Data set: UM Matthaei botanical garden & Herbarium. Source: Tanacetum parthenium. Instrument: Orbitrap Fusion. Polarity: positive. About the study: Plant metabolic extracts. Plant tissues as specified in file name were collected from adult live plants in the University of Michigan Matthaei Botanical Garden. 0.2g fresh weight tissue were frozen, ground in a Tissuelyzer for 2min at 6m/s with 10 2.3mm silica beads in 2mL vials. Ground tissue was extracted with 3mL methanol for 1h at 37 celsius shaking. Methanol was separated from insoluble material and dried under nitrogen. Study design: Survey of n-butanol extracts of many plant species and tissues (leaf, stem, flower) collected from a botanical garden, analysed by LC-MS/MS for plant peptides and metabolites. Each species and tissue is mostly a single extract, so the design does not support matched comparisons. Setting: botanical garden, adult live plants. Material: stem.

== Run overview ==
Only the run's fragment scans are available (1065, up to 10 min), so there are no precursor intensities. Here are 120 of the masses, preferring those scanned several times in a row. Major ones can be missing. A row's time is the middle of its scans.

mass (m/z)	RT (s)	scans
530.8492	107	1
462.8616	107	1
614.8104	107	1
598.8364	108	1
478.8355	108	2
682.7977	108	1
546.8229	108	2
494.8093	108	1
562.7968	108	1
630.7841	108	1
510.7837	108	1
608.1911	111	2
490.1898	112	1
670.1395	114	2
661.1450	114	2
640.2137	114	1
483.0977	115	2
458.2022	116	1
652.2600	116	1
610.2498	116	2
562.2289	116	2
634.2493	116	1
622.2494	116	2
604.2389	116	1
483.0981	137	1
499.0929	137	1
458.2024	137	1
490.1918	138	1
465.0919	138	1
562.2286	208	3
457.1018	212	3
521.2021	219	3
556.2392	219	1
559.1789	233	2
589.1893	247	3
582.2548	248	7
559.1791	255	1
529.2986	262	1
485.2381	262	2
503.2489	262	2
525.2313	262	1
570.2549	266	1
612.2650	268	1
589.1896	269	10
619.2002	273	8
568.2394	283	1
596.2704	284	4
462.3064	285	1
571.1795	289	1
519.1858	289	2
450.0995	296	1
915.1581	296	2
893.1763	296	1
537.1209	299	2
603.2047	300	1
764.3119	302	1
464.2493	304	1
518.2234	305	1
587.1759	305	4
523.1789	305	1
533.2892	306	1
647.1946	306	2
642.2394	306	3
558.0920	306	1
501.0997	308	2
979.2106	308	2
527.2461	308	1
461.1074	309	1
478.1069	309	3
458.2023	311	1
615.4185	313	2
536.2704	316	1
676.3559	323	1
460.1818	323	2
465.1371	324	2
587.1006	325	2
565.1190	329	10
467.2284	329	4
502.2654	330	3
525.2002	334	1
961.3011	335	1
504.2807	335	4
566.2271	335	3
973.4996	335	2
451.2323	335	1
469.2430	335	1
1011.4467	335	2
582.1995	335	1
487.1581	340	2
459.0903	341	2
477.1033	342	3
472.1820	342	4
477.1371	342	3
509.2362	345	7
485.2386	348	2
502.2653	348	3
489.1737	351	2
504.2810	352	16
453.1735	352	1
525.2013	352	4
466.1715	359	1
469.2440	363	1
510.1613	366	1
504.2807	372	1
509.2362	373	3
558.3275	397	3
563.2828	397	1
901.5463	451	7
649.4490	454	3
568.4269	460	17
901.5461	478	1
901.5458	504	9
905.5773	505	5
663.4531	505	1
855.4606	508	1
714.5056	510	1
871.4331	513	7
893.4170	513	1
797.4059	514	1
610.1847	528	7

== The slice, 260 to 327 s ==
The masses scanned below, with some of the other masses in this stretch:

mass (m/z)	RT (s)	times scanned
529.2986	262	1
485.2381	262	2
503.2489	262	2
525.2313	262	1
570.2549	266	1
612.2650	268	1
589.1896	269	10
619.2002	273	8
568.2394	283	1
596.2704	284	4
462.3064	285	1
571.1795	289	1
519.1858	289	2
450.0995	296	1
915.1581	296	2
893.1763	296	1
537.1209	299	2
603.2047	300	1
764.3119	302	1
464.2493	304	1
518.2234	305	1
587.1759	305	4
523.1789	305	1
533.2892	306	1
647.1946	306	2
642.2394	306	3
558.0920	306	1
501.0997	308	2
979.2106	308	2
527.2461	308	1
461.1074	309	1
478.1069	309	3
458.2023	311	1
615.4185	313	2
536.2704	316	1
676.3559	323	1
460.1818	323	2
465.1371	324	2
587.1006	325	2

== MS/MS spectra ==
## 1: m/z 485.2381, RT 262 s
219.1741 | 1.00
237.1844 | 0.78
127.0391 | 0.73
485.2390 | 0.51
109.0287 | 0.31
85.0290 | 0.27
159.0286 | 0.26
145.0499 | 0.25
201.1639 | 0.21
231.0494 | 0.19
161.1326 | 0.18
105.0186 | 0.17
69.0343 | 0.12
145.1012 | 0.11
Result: Ion C24H37O10+, likely [M+H]+ of C24H36O10; structure open.
Fragment ions:
  69.0343 C4H5O+
  85.0290 C4H5O2+
  105.0186 C3H5O4+
  109.0287 C6H5O2+
  127.0391 C6H7O3+
  145.0499 C6H9O4+
  145.1012 C11H13+
  159.0286 C6H7O5+
  161.1326 C12H17+
  201.1639 C15H21+
  219.1741 C15H23O+
  231.0494 C9H11O7+
  237.1844 C15H25O2+
  485.2390 C24H37O10+ precursor

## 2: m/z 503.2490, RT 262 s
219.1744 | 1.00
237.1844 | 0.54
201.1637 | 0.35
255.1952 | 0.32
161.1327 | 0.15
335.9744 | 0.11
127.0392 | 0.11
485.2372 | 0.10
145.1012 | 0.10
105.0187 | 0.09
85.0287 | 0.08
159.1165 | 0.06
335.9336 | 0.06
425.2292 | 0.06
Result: The ion is C24H39O11+.
Fragment ions:
  85.0287 C4H5O2+
  105.0187 C3H5O4+
  127.0392 C6H7O3+
  145.1012 C11H13+
  159.1165 C12H15+
  161.1327 C12H17+
  201.1637 C15H21+
  219.1744 C15H23O+
  237.1844 C15H25O2+
  255.1952 C15H27O3+
  485.2372 C24H37O10+ (H2O lost)

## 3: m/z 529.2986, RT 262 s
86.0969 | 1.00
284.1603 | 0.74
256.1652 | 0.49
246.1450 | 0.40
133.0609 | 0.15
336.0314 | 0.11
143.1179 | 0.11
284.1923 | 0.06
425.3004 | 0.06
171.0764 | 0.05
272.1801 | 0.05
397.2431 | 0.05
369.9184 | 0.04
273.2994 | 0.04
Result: Ion C23H41N6O8+, likely [M+H]+ of C23H40N6O8; structure open.
Fragment ions:
  86.0969 C5H12N+
  133.0609 C4H9N2O3+
  143.1179 C7H15N2O+
  171.0764 C7H11N2O3+
  246.1450 C10H20N3O4+
  256.1652 C12H22N3O3+
  284.1603 C13H22N3O4+
  284.1923 C9H26N5O5+
  397.2431 C19H33N4O5+ (C4H8N2O3 lost)

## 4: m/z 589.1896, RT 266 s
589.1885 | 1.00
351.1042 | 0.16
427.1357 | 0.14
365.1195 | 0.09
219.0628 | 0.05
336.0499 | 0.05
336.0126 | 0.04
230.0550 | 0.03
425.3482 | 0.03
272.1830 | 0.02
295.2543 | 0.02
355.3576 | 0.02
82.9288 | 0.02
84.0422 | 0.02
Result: Ion C27H34NaO13+, likely [M+Na]+ of C27H34O13; structure open. A better scan would help confirm this.
Fragment ions:
  219.0628 C10H12NaO4+
  230.0550 C11H11NaO4+•
  336.0126 C14H8O10+•
  351.1042 C15H20NaO8+
  365.1195 C16H22NaO8+
  427.1357 C21H24NaO8+ (C6H10O5 lost)
  589.1885 C27H34NaO13+ precursor

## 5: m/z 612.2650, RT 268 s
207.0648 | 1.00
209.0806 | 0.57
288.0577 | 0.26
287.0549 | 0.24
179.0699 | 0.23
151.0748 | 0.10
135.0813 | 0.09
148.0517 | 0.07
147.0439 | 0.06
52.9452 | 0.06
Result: Formula candidates: C29H42NO13+, score 0.62. Top candidate: [M+NH4]+ of C29H38O13. Assuming C29H42NO13+: fragments: 287.0549 C15H11O6+, 209.0806 C11H13O4+, 207.0648 C11H11O4+, 179.0699 C10H11O3+, 151.0748 C9H11O2+, 147.0439 C9H7O2+, 135.0813 C9H11O+. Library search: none.

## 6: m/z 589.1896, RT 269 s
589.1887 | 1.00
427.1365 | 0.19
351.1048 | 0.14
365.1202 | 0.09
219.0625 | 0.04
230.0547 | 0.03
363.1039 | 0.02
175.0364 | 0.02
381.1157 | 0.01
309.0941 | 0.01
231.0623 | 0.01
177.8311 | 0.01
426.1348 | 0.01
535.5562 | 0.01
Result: Ion C27H34NaO13+, likely [M+Na]+ of C27H34O13; structure open. Class: Lignan glycosides.
Fragment ions:
  175.0364 C8H8NaO3+
  219.0625 C10H12NaO4+
  230.0547 C11H11NaO4+•
  309.0941 C13H18NaO7+
  351.1048 C15H20NaO8+
  363.1039 C16H20NaO8+
  365.1202 C16H22NaO8+
  381.1157 C16H22NaO9+
  427.1365 C21H24NaO8+ (C6H10O5 lost)
  589.1887 C27H34NaO13+ precursor

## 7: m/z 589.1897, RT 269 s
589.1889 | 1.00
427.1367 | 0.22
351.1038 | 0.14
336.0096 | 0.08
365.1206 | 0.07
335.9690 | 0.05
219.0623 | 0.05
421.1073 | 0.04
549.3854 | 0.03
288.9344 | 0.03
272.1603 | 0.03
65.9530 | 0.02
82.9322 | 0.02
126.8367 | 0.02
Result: Ion formula probably C27H34NaO13+.
Fragment ions:
  219.0623 C10H12NaO4+
  336.0096 C12H9NaO10+•
  351.1038 C15H20NaO8+
  365.1206 C16H22NaO8+
  427.1367 C21H24NaO8+ (C6H10O5 lost)
  589.1889 C27H34NaO13+ precursor

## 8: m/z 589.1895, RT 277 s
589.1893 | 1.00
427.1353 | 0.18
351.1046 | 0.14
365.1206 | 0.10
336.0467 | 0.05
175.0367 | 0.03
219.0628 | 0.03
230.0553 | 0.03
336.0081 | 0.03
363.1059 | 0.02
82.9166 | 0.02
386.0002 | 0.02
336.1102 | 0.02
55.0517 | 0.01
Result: Ion C27H34NaO13+, likely [M+Na]+ of C27H34O13; structure open.
Fragment ions:
  175.0367 C8H8NaO3+
  219.0628 C10H12NaO4+
  230.0553 C11H11NaO4+•
  336.0081 C12H9NaO10+•
  351.1046 C15H20NaO8+
  365.1206 C16H22NaO8+
  427.1353 C21H24NaO8+ (C6H10O5 lost)
  589.1893 C27H34NaO13+ precursor

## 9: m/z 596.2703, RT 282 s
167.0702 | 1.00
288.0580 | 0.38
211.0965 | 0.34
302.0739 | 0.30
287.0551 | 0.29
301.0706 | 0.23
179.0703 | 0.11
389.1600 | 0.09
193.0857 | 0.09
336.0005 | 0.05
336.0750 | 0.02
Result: Ion formula probably C29H42NO12+.
Fragment ions:
  167.0702 C9H11O3+
  179.0703 C10H11O3+
  193.0857 C11H13O3+
  211.0965 C11H15O4+
  287.0551 C15H11O6+
  301.0706 C16H13O6+
  389.1600 C21H25O7+

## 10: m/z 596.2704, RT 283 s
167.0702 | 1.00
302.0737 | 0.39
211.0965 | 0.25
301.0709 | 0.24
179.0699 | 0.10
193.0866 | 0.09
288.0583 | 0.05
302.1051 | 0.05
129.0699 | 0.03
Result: Ion formula probably C29H42NO12+.
Fragment ions:
  167.0702 C9H11O3+
  179.0699 C10H11O3+
  193.0866 C11H13O3+
  211.0965 C11H15O4+
  301.0709 C16H13O6+

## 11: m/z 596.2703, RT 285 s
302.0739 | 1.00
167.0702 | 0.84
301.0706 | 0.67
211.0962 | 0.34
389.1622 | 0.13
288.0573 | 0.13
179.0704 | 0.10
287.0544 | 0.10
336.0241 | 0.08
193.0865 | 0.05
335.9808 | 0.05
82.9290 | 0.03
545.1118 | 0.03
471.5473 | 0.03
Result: Ion formula probably C29H42NO12+.
Fragment ions:
  167.0702 C9H11O3+
  179.0704 C10H11O3+
  193.0865 C11H13O3+
  211.0962 C11H15O4+
  287.0544 C15H11O6+
  301.0706 C16H13O6+

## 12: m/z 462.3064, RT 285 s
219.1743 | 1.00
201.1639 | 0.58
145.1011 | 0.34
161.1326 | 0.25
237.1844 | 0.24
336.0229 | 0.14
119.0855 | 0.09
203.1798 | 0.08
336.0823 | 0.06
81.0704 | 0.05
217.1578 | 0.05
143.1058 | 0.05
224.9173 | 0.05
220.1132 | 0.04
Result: Ion C23H44NO8+, likely [M+NH4]+ of C23H40O8; structure open. Class: Prenol lipids.
Fragment ions:
  81.0704 C6H9+
  119.0855 C9H11+
  143.1058 C8H15O2+
  145.1011 C11H13+
  161.1326 C12H17+
  201.1639 C15H21+
  203.1798 C15H23+
  217.1578 C15H21O+
  219.1743 C15H23O+
  220.1132 C16H14N+
  237.1844 C15H25O2+

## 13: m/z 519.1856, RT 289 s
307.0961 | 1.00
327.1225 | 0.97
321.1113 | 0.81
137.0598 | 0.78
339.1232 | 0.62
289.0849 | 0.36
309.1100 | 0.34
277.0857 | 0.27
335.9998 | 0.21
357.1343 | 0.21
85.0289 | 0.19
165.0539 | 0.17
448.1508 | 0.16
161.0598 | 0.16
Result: The ion is C26H31O11+.
Fragment ions:
  85.0289 C4H5O2+
  137.0598 C8H9O2+
  161.0598 C10H9O2+
  165.0539 C9H9O3+
  277.0857 C18H13O3+
  307.0961 C19H15O4+
  321.1113 C20H17O4+ (C6H14O7 lost)
  327.1225 C19H19O5+ (C7H12O6 lost)
  339.1232 C20H19O5+ (C6H12O6 lost)
  357.1343 C20H21O6+ (C6H10O5 lost)
  448.1508 C26H24O7+•

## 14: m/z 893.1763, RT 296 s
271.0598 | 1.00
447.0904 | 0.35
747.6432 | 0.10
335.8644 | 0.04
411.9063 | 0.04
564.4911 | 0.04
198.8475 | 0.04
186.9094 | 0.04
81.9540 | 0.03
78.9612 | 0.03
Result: Ion formula probably C42H37O22+. Another ion of the same compound would help confirm this.
Fragment ions:
  271.0598 C15H11O5+
  447.0904 C21H19O11+

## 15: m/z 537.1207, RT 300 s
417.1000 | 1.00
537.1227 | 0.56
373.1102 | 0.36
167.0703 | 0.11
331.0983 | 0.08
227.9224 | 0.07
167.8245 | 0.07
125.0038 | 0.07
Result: Ion formula probably C24H25O14+. A better scan would help confirm this.

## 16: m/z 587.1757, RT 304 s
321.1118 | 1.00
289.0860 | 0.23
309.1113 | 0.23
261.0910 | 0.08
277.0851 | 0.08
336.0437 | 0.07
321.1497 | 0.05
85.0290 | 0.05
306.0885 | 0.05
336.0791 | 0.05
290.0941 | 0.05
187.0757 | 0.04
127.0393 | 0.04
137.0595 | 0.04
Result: The ion is C29H31O13+.
Fragment ions:
  85.0290 C4H5O2+
  127.0393 C6H7O3+
  137.0595 C8H9O2+
  187.0757 C12H11O2+
  261.0910 C18H13O2+
  277.0851 C18H13O3+
  289.0860 C19H13O3+
  309.1113 C19H17O4+
  321.1118 C20H17O4+
  321.1497 C21H21O3+

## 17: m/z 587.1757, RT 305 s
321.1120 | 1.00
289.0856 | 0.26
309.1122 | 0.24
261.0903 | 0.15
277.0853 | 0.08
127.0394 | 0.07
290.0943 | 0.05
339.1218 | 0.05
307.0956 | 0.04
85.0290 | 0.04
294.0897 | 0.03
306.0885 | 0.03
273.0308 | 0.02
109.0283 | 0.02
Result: The ion is C29H31O13+.
Fragment ions:
  127.0394 C6H7O3+
  261.0903 C18H13O2+
  277.0853 C18H13O3+
  289.0856 C19H13O3+
  309.1122 C19H17O4+
  321.1120 C20H17O4+
  339.1218 C20H19O5+

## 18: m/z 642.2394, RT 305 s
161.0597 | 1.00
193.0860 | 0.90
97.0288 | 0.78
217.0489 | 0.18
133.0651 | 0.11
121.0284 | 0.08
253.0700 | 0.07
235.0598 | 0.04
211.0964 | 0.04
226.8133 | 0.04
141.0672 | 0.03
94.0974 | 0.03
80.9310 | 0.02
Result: Ion C29H40NO15+, likely [M+NH4]+ of C29H36O15; structure open. Class: Organooxygen compounds.
Chance of each structure for C29H36O15 [M+NH4]+:
  COc1cc(C=CCO)cc(OC)c1OC1OC(COC2OCC(O)(COC(=O)c3ccc(O)cc3)C2O)C(O)C(O)C1O (in silico): 17%
  none of these: 83%
Fragment ions:
  97.0288 C5H5O2+
  121.0284 C7H5O2+
  133.0651 C9H9O+
  161.0597 C10H9O2+
  193.0860 C11H13O3+
  211.0964 C11H15O4+
  217.0489 C12H9O4+
  235.0598 C12H11O5+
  253.0700 C12H13O6+

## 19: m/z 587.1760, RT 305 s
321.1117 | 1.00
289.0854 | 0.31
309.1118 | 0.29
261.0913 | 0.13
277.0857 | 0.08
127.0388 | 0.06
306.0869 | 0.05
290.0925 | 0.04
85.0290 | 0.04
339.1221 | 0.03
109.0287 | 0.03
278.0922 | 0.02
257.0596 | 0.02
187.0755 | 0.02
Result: The ion is C29H31O13+.
Fragment ions:
  127.0388 C6H7O3+
  261.0913 C18H13O2+
  277.0857 C18H13O3+
  289.0854 C19H13O3+
  309.1118 C19H17O4+
  321.1117 C20H17O4+

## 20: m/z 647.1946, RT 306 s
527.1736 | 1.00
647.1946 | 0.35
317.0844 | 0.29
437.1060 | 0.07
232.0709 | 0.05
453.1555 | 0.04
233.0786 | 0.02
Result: Comes out with scan 18, and the two masses fit one molecule, C29H36O15, as [M+NH4]+ there and [M+Na]+ here. The ion is then C29H36NaO15+.
Fragment ions:
  317.0844 C11H18NaO9+
  527.1736 C22H32NaO13+ (C7H4O2 lost)
  647.1946 C29H36NaO15+ precursor

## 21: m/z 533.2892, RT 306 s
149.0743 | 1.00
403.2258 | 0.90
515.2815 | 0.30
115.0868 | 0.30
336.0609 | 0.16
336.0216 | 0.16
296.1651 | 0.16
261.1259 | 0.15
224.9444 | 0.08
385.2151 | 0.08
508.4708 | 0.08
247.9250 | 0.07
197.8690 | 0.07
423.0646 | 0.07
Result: By mass alone: 115.0868 C5H11N2O+. Formula candidates: C25H45N2O8S+, score 0.19. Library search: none.

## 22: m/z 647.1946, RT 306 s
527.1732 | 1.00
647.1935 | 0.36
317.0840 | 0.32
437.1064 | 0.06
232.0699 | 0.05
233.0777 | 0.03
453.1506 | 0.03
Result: Elutes with scan 18, and together they fit one molecule, C29H36O15, as [M+NH4]+ there and [M+Na]+ here. That would make the ion C29H36NaO15+.
Fragment ions:
  317.0840 C11H18NaO9+
  527.1732 C22H32NaO13+ (C7H4O2 lost)
  647.1935 C29H36NaO15+ precursor

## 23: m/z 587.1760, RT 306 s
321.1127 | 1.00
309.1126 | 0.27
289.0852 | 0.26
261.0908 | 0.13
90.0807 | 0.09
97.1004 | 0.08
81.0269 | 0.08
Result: The ion is C29H31O13+.
Fragment ions:
  97.1004 C7H13+
  261.0908 C18H13O2+
  289.0852 C19H13O3+
  309.1126 C19H17O4+
  321.1127 C20H17O4+

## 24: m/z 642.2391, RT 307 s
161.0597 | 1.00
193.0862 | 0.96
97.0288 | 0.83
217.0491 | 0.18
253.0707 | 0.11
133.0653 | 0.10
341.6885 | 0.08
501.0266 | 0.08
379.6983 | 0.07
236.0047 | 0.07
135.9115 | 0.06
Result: Ion C29H40NO15+, likely [M+NH4]+ of C29H36O15; structure open. Class: Organooxygen compounds.
Chance of each structure for C29H36O15 [M+NH4]+:
  COc1cc(C=CCO)cc(OC)c1OC1OC(COC2OCC(O)(COC(=O)c3ccc(O)cc3)C2O)C(O)C(O)C1O (in silico): 17%
  none of these: 83%
Fragment ions:
  97.0288 C5H5O2+
  133.0653 C9H9O+
  161.0597 C10H9O2+
  193.0862 C11H13O3+
  217.0491 C12H9O4+
  236.0047 C6H6NO9+
  253.0707 C12H13O6+

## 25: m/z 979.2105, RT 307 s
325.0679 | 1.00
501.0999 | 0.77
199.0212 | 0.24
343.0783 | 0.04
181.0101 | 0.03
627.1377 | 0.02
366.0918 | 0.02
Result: Ion formula probably C44H44NaO24+.
Fragment ions:
  199.0212 C6H8NaO6+
  325.0679 C16H14NaO6+

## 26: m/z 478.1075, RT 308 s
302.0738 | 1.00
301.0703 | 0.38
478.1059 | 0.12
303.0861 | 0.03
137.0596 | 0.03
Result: Ion formula probably C22H21O12+. The selected precursor is its M+1 isotope peak.

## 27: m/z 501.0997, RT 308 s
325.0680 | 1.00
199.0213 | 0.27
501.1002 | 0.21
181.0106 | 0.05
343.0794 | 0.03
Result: Ion C22H22NaO12+, likely [M+Na]+ of C22H22O12; structure open. Class: Flavonoids.
Chance of each structure for C22H22O12 [M+Na]+:
  Hesperetin 3'-O-glucuronide, COc1ccc(C2CC(=O)c3c(O)cc(O)cc3O2)cc1OC1OC(C(=O)O)C(O)C(O)C1O: 13%
  Hesperetin 7-O-glucuronide, COc1ccc(C2CC(=O)c3c(O)cc(OC4OC(C(=O)O)C(O)C(O)C4O)cc3O2)cc1O: 11%
  none of these: 76%
Fragment ions:
  181.0106 C6H6NaO5+
  199.0213 C6H8NaO6+
  325.0680 C16H14NaO6+ (C6H8O6 lost)
  501.1002 C22H22NaO12+ precursor

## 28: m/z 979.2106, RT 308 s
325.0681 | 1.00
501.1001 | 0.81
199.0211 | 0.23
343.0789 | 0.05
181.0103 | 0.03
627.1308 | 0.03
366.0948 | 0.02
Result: Comes out with scan 27, and the two masses fit one molecule, C22H22O12, as [M+Na]+ there and [2M+Na]+ here. The ion is then C44H44NaO24+.
Fragment ions:
  199.0211 C6H8NaO6+
  325.0681 C16H14NaO6+
  343.0789 C16H16NaO7+
  501.1001 C22H22NaO12+

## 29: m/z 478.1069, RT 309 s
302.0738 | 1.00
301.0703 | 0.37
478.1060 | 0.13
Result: Ion formula probably C22H21O12+. The selected precursor is its M+1 isotope peak.

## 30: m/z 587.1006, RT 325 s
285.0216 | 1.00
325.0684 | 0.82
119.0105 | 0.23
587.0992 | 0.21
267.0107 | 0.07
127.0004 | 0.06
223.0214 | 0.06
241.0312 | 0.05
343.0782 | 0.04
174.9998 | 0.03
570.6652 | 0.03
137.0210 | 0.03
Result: Ion C25H24NaO15+, likely [M+Na]+ of C25H24O15; structure open. Another ion of the same compound would help confirm this.
Fragment ions:
  119.0105 C5H4NaO2+
  127.0004 C3H4NaO4+
  223.0214 C8H8NaO6+
  241.0312 C8H10NaO7+
  267.0107 C9H8NaO8+
  285.0216 C9H10NaO9+
  325.0684 C16H14NaO6+
  343.0782 C16H16NaO7+
  587.0992 C25H24NaO15+ precursor

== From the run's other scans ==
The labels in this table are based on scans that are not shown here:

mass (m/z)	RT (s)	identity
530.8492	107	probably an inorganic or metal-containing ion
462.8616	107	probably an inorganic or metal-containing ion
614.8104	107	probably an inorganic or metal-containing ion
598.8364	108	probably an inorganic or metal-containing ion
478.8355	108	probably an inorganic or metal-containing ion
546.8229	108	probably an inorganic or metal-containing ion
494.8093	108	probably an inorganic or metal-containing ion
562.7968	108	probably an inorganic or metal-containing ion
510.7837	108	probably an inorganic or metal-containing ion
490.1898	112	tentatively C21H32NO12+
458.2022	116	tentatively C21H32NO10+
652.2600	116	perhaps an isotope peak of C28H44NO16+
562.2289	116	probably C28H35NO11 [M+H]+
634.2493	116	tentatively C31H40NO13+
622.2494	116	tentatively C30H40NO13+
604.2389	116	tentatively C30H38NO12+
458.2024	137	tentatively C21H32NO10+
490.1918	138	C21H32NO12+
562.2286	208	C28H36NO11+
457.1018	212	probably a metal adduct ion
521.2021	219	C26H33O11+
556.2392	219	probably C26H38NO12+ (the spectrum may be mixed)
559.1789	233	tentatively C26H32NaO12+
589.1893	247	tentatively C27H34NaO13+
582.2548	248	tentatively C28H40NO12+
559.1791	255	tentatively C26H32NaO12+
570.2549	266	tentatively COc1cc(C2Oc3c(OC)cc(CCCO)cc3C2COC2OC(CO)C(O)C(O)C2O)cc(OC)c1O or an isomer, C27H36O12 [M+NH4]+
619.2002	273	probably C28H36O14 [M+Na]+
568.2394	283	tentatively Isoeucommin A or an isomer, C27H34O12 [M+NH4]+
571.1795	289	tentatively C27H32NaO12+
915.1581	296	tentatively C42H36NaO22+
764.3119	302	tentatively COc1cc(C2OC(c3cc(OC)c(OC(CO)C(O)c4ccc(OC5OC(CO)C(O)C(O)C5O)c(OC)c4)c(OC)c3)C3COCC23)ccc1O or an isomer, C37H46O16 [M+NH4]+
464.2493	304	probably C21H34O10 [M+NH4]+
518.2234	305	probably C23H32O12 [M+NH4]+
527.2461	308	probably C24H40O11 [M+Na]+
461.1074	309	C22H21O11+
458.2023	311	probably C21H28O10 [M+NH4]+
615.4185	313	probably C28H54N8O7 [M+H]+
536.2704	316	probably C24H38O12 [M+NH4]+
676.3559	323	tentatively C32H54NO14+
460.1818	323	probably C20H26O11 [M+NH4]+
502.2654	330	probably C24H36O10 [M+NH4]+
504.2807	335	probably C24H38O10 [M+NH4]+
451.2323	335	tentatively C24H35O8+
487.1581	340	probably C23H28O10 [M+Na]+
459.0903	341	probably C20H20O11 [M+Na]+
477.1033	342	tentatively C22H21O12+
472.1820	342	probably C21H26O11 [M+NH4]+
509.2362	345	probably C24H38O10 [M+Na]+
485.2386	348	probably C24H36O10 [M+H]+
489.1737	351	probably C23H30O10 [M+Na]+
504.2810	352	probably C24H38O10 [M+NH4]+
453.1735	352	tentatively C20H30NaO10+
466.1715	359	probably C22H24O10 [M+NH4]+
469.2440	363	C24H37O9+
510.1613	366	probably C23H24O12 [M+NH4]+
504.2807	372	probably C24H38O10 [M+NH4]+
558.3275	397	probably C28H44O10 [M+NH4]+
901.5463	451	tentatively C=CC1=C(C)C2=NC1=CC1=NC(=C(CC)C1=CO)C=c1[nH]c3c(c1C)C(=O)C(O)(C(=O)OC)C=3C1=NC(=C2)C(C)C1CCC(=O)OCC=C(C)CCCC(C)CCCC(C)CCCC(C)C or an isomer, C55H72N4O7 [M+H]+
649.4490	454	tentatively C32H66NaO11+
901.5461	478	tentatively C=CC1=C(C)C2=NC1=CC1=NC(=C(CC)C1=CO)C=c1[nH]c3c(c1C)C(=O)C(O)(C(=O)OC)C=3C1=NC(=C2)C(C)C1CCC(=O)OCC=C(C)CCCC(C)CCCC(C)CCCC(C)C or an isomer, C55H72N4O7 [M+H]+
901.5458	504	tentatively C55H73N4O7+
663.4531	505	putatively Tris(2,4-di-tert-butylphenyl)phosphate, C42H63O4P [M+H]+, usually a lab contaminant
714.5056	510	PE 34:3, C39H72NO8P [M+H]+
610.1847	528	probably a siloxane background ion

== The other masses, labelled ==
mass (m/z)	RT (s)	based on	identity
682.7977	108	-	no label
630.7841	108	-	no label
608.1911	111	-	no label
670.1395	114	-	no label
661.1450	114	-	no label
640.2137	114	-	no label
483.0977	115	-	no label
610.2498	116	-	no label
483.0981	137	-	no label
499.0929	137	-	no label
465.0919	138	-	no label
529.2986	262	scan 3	probably C23H40N6O8 [M+H]+
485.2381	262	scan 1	probably C24H36O10 [M+H]+
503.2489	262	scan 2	C24H39O11+
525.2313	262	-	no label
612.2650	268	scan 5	no label
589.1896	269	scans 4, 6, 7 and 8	probably C27H34O13 [M+Na]+
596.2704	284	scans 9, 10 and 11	tentatively C29H42NO12+
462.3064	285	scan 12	probably C23H40O8 [M+NH4]+
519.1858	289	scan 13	C26H31O11+
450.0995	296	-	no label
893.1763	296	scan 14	tentatively C42H37O22+
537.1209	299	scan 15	tentatively C24H25O14+
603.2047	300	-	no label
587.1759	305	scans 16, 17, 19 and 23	C29H31O13+
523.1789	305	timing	probably [M+Na]+ of the molecule that gives 518.2234 (C23H32O12)
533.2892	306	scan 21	no label
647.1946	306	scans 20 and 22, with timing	probably [M+Na]+ of the molecule that gives 642.2394 (C29H36O15)
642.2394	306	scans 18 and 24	probably C29H36O15 [M+NH4]+
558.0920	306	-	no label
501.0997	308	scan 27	probably C22H22O12 [M+Na]+
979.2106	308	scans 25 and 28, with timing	probably [2M+Na]+ of the molecule that gives 501.0997 (C22H22O12)
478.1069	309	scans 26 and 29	perhaps an isotope peak of C22H21O12+
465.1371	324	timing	probably [M+Na]+ of the molecule that gives 460.1818 (C20H26O11)
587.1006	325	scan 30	probably C25H24O15 [M+Na]+
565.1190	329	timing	probably [M+H]+ of the molecule that gives 587.1006 (C25H24O15)
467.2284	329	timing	probably [M+H-H2O]+ of the molecule that gives 502.2654 (C24H36O10)
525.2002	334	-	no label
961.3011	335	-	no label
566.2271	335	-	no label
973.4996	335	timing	probably [2M+H]+ of the molecule that gives 504.2807 (C24H38O10)
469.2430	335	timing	probably [M+H-H2O]+ of the molecule that gives 504.2807 (C24H38O10)
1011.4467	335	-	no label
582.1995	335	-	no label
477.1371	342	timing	probably [M+Na]+ of the molecule that gives 472.1820 (C21H26O11)
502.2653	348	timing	probably [M+NH4]+ of the molecule that gives 485.2386 (C24H36O10)
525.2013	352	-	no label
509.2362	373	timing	probably [M+Na]+ of the molecule that gives 504.2807 (C24H38O10)
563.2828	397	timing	probably [M+Na]+ of the molecule that gives 558.3275 (C28H44O10)
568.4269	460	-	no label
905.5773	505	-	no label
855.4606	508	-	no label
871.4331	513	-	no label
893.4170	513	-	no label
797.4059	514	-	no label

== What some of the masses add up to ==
- At 305 s, 2 masses probably come from one molecule, C23H32O12: 518.2234 [M+NH4]+ and 523.1789 [M+Na]+.
- At 306 s, 2 masses probably come from one molecule, C29H36O15: 642.2394 [M+NH4]+ and 647.1946 [M+Na]+.
- At 308 s, 2 masses probably come from one molecule, C22H22O12: 501.0997 [M+Na]+ and 979.2106 [2M+Na]+.
- At 323 s, 2 masses probably come from one molecule, C20H26O11: 460.1818 [M+NH4]+ and 465.1371 [M+Na]+.
- At 325 s, 2 masses probably come from one molecule, C25H24O15: 587.1006 [M+Na]+ and 565.1190 [M+H]+.
- At 330 s, 2 masses probably come from one molecule, C24H36O10: 502.2654 [M+NH4]+ and 467.2284 [M+H-H2O]+.
- At 335 s, 3 masses probably come from one molecule, C24H38O10: 504.2807 [M+NH4]+, 469.2430 [M+H-H2O]+ and 973.4996 [2M+H]+.
- At 342 s, 2 masses probably come from one molecule, C21H26O11: 472.1820 [M+NH4]+ and 477.1371 [M+Na]+.
- At 348 s, 2 masses probably come from one molecule, C24H36O10: 485.2386 [M+H]+ and 502.2653 [M+NH4]+.
- At 372 s, 2 masses probably come from one molecule, C24H38O10: 504.2807 [M+NH4]+ and 509.2362 [M+Na]+.
- At 397 s, 2 masses probably come from one molecule, C28H44O10: 558.3275 [M+NH4]+ and 563.2828 [M+Na]+.